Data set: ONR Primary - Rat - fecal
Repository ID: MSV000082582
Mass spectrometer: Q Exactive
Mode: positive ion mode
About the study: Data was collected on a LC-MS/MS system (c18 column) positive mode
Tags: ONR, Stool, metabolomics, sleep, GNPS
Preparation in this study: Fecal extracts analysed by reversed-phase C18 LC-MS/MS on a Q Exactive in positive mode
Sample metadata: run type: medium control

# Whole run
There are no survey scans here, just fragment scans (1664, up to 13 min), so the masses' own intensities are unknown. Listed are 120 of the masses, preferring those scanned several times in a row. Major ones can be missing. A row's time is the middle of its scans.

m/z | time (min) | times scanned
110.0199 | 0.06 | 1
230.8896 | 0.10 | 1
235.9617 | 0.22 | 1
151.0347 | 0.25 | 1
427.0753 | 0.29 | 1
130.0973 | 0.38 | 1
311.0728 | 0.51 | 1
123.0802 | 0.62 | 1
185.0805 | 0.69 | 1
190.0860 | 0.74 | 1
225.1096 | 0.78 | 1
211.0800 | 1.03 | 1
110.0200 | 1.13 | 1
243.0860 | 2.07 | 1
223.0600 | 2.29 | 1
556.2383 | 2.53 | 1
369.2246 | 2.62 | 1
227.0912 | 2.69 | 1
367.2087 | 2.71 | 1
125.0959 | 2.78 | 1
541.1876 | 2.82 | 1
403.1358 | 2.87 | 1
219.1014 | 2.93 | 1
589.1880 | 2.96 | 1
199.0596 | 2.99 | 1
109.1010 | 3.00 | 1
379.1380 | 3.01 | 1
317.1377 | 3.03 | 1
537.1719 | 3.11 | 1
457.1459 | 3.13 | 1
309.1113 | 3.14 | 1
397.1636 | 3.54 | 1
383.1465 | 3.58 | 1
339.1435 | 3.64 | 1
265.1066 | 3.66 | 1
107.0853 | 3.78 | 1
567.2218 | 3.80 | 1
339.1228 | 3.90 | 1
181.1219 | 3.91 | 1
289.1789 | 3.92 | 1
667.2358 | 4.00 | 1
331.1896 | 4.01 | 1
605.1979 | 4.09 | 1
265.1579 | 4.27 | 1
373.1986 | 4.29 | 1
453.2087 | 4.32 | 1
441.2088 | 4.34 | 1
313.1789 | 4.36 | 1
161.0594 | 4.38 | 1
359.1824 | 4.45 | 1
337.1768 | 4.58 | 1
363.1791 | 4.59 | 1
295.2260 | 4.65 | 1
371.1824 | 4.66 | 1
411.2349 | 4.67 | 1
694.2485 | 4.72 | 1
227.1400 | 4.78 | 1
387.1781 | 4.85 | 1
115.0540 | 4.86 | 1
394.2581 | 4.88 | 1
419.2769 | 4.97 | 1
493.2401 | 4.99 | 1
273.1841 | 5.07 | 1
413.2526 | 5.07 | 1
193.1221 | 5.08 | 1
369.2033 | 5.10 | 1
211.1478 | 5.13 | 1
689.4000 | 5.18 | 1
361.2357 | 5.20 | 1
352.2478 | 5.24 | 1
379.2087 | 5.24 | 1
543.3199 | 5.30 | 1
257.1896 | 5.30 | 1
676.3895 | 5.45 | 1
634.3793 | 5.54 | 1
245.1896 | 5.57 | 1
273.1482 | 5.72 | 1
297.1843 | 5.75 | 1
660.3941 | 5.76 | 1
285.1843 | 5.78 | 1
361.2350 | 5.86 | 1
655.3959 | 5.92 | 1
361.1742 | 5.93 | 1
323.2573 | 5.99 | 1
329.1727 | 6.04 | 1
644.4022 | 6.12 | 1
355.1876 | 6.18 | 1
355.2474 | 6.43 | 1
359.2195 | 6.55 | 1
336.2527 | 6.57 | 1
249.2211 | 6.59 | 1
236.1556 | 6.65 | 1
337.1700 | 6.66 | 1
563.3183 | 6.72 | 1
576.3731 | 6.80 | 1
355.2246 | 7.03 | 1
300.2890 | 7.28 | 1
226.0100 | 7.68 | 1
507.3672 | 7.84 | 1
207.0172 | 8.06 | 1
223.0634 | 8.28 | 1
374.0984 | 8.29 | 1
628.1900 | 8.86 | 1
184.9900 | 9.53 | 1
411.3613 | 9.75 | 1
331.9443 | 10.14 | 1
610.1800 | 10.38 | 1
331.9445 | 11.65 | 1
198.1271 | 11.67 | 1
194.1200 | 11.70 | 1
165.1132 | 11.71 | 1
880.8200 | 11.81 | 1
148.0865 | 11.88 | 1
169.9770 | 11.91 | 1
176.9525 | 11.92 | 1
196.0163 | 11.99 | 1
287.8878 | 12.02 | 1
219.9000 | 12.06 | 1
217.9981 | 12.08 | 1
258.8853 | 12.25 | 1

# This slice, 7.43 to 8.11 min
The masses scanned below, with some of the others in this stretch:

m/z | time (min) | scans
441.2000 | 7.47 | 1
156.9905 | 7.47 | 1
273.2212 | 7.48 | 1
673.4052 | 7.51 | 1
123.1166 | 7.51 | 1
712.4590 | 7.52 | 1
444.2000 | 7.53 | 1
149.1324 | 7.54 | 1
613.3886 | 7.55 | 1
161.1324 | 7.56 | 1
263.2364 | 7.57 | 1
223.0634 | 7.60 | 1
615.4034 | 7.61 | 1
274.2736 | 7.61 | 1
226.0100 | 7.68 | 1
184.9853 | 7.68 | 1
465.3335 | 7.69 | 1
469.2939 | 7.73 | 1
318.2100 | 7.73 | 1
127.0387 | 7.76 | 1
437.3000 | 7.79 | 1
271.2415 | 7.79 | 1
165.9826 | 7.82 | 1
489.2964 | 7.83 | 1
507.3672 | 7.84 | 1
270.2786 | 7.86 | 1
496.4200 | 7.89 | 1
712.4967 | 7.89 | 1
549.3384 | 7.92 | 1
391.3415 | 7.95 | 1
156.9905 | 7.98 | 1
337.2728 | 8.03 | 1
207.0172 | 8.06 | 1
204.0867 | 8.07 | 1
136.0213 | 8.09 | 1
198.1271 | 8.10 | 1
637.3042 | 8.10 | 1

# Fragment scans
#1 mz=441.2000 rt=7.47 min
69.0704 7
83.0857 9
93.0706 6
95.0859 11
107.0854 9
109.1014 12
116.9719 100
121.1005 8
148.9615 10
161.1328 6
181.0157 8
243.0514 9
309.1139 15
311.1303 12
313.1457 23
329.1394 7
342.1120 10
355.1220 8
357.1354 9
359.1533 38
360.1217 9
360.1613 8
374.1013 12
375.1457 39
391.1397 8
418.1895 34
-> Fragments with one fitting formula: 161.1328 C12H17+, 109.1014 C8H13+, 107.0854 C8H11+, 95.0859 C7H11+, 83.0857 C6H11+, 69.0704 C5H9+.

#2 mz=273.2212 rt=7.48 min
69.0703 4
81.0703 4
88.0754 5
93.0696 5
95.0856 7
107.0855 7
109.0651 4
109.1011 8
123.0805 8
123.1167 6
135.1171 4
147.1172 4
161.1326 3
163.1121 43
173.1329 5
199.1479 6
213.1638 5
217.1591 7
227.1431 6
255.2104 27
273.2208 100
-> Ion formula C19H29O+; adduct and structure open.
Peaks: 69.0703 C5H9+; 81.0703 C6H9+ loss of C13H20O; 93.0696 C7H9+ loss of C12H20O; 95.0856 C7H11+ loss of C12H18O; 107.0855 C8H11+ loss of C11H18O; 109.0651 C7H9O+ loss of C12H20; 109.1011 C8H13+ loss of C11H16O; 123.0805 C8H11O+ loss of C11H18; 123.1167 C9H15+ loss of C10H14O; 135.1171 C10H15+ loss of C9H14O; 147.1172 C11H15+ loss of C8H14O; 161.1326 C12H17+ loss of C7H12O; 163.1121 C11H15O+ loss of C8H14; 173.1329 C13H17+ loss of C6H12O; 199.1479 C15H19+ loss of C4H10O; 213.1638 C16H21+ loss of C3H8O; 217.1591 C15H21O+ loss of C4H8; 255.2104 C19H27+ loss of H2O; 273.2208 C19H29O+ precursor

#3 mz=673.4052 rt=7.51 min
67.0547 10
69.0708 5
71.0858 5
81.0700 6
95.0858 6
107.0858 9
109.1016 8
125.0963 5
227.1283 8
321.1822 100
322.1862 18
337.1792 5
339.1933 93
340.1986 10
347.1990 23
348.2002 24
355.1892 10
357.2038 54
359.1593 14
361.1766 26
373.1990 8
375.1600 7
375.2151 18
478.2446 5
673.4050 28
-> Fragments with one fitting formula: 125.0963 C8H13O+, 109.1016 C8H13+, 107.0858 C8H11+, 95.0858 C7H11+, 81.0700 C6H9+, 67.0547 C5H7+.

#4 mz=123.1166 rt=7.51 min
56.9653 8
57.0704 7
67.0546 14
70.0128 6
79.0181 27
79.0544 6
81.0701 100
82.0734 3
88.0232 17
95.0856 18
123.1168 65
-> Ion formula C9H15+; adduct and structure open.
Peaks: 57.0704 C4H9+ loss of C5H6; 67.0546 C5H7+ loss of C4H8; 79.0544 C6H7+ loss of C3H8; 81.0701 C6H9+ loss of C3H6; 95.0856 C7H11+ loss of C2H4; 123.1168 C9H15+ precursor

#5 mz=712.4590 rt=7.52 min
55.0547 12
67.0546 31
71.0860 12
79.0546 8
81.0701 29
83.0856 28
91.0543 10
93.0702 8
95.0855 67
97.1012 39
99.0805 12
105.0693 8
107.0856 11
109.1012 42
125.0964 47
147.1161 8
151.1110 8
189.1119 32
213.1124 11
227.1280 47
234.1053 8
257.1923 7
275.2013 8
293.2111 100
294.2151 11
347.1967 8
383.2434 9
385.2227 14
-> Fragments with one fitting formula: 125.0964 C8H13O+, 109.1012 C8H13+, 107.0856 C8H11+, 105.0693 C8H9+, 99.0805 C6H11O+, 97.1012 C7H13+, 95.0855 C7H11+, 93.0702 C7H9+, 91.0543 C7H7+, 83.0856 C6H11+, 81.0701 C6H9+, 79.0546 C6H7+, 71.0860 C5H11+, 67.0546 C5H7+, 55.0547 C4H7+.

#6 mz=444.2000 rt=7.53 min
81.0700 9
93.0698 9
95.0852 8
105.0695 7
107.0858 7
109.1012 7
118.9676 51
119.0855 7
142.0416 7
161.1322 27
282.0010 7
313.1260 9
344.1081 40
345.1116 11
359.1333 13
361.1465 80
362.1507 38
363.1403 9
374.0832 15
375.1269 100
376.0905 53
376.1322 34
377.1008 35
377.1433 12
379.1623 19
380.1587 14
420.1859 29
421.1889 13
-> Fragments with one fitting formula: 161.1322 C12H17+, 119.0855 C9H11+, 109.1012 C8H13+, 107.0858 C8H11+, 105.0695 C8H9+, 95.0852 C7H11+, 93.0698 C7H9+, 81.0700 C6H9+.

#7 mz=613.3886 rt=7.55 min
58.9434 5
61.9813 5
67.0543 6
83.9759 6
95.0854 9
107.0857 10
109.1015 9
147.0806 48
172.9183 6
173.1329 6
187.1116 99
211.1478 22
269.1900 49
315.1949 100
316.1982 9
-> Fragments with one fitting formula: 173.1329 C13H17+, 109.1015 C8H13+, 107.0857 C8H11+, 95.0854 C7H11+, 67.0543 C5H7+. Formula candidates: C40H53O5+ 0.48; C28H57N2O12+ 0.09.

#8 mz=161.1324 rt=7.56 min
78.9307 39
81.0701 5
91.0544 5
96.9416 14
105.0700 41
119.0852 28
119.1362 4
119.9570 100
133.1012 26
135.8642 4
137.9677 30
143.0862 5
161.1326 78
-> Ion formula C12H17+; adduct and structure open. A better scan would help confirm this.

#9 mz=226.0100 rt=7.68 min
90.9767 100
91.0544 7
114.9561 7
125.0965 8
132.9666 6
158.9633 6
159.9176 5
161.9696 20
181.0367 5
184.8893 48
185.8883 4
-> Likely inorganic or metal-containing ion.

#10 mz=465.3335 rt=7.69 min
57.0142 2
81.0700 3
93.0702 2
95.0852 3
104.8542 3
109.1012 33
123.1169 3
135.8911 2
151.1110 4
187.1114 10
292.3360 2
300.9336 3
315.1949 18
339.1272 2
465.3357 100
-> Ion formula probably C29H46NaO3+.
Peaks: 81.0700 C6H9+; 93.0702 C7H9+; 95.0852 C7H11+; 109.1012 C8H13+; 123.1169 C9H15+; 151.1110 C10H15O+; 187.1114 C13H15O+; 315.1949 C20H27O3+ loss of C9H19Na; 465.3357 C29H46NaO3+ precursor

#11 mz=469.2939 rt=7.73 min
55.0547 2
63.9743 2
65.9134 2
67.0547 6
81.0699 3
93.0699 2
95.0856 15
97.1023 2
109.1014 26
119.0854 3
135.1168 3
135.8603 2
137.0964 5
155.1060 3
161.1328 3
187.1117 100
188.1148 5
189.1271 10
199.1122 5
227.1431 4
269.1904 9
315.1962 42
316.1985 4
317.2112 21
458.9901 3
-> Ion formula probably C29H41O5+.
Peaks: 67.0547 C5H7+; 95.0856 C7H11+; 109.1014 C8H13+; 137.0964 C9H13O+; 187.1117 C13H15O+; 189.1271 C13H17O+; 199.1122 C14H15O+; 269.1904 C19H25O+; 315.1962 C20H27O3+ loss of C9H14O2; 317.2112 C20H29O3+ loss of C9H12O2

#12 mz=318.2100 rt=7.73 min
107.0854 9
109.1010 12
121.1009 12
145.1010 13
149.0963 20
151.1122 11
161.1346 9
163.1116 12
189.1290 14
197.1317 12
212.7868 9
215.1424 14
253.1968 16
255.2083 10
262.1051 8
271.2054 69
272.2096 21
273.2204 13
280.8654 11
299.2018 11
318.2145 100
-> Fragments with one fitting formula: 109.1010 C8H13+, 107.0854 C8H11+.

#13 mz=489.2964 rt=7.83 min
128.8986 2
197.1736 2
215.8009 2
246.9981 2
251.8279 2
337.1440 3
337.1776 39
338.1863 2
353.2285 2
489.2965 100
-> C30H42NaO4+; most likely C30H42O4 as [M+Na]+. No structure assigned. Class: Prenol lipids. This ion alone may not settle the call.
Peaks: 337.1776 C20H26NaO3+ loss of C10H16O; 489.2965 C30H42NaO4+ precursor

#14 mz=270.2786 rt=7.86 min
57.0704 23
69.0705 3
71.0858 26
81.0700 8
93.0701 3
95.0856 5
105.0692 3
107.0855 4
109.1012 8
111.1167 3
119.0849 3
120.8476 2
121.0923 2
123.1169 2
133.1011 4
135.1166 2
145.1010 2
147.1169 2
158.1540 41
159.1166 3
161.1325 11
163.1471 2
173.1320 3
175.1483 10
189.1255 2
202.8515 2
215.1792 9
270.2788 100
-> C17H36NO+; most likely C17H35NO as [M+H]+. No structure assigned.
Chance of each structure for C17H35NO [M+H]+: N,N-bis(2-ethylhexyl)formamide, CCCCC(CC)CN(C=O)CC(CC)CCCC: 0.10; other: 0.90
Peaks: 57.0704 C4H9+; 69.0705 C5H9+; 71.0858 C5H11+ loss of C12H25NO; 81.0700 C6H9+; 93.0701 C7H9+; 95.0856 C7H11+; 107.0855 C8H11+; 109.1012 C8H13+; 111.1167 C8H15+ loss of C9H21NO; 123.1169 C9H15+; 135.1166 C10H15+; 158.1540 C9H20NO+ loss of C8H16; 270.2788 C17H36NO+ precursor

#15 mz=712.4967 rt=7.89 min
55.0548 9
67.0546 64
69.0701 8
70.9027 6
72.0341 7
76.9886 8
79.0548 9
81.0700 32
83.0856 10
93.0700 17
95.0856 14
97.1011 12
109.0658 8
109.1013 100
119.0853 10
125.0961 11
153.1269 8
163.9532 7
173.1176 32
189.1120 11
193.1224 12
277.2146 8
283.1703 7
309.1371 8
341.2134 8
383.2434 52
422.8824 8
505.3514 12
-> Fragments with one fitting formula: 173.1176 C9H17O3+, 125.0961 C8H13O+, 119.0853 C9H11+, 109.1013 C8H13+, 97.1011 C7H13+, 95.0856 C7H11+, 93.0700 C7H9+, 83.0856 C6H11+, 81.0700 C6H9+, 69.0701 C5H9+, 67.0546 C5H7+. Formula candidates: C39H70NO10+ 0.42.

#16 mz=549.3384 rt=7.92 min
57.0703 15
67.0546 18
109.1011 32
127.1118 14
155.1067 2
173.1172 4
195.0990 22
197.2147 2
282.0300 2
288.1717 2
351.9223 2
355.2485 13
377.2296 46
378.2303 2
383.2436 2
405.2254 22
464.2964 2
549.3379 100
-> Fragments with one fitting formula: 173.1172 C9H17O3+, 127.1118 C8H15O+, 109.1011 C8H13+, 67.0546 C5H7+, 57.0703 C4H9+.

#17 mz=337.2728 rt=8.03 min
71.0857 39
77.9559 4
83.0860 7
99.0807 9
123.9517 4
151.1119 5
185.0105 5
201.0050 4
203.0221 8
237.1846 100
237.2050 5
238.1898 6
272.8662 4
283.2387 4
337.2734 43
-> Ion formula probably C21H37O3+.
Peaks: 71.0857 C5H11+; 83.0860 C6H11+; 99.0807 C6H11O+; 151.1119 C10H15O+ loss of C11H22O2; 237.1846 C15H25O2+ loss of C6H12O; 337.2734 C21H37O3+ precursor

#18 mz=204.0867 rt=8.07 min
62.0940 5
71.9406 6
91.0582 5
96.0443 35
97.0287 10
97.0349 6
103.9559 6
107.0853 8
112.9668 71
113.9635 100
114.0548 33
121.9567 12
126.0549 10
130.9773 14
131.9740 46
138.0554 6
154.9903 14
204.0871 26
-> Ion formula probably C9H18NS2+. A better scan would help confirm this. Much of the strong signal is not assigned to this ion.

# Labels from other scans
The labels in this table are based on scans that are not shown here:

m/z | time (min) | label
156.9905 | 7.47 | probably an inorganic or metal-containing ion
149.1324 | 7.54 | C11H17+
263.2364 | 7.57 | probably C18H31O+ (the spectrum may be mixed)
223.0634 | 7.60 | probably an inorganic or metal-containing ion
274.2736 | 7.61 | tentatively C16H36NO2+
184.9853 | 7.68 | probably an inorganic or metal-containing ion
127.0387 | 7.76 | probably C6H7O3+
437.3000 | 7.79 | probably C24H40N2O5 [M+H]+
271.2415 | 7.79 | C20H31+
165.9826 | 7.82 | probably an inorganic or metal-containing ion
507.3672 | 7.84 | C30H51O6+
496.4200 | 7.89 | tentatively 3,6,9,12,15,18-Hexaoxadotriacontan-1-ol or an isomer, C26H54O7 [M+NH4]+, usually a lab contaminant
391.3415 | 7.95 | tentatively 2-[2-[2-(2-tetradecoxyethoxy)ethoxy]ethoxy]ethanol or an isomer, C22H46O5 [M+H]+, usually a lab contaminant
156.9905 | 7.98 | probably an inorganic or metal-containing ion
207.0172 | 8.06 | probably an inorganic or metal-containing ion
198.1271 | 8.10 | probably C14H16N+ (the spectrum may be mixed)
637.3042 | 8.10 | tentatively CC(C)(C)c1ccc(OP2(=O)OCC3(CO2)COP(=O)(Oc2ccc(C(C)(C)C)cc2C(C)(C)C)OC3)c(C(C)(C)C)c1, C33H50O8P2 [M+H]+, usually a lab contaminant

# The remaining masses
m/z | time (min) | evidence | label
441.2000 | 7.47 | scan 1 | no label
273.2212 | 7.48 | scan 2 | C19H29O+
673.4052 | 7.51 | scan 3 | no label
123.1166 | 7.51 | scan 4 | C9H15+
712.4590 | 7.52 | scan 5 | no label
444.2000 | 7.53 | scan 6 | no label
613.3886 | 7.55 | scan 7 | no label
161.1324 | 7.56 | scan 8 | probably C12H17+
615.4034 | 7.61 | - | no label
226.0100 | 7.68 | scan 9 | probably an inorganic or metal-containing ion
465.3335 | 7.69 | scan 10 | tentatively C29H46NaO3+
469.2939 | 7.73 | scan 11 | tentatively C29H41O5+
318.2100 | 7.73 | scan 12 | no label
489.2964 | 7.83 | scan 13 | probably C30H42O4 [M+Na]+
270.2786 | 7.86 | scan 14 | probably C17H35NO [M+H]+
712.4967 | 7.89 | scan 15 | no label
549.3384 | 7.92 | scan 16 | no label
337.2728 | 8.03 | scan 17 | tentatively C21H37O3+
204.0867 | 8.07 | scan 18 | tentatively C9H18NS2+ (the spectrum may be mixed)
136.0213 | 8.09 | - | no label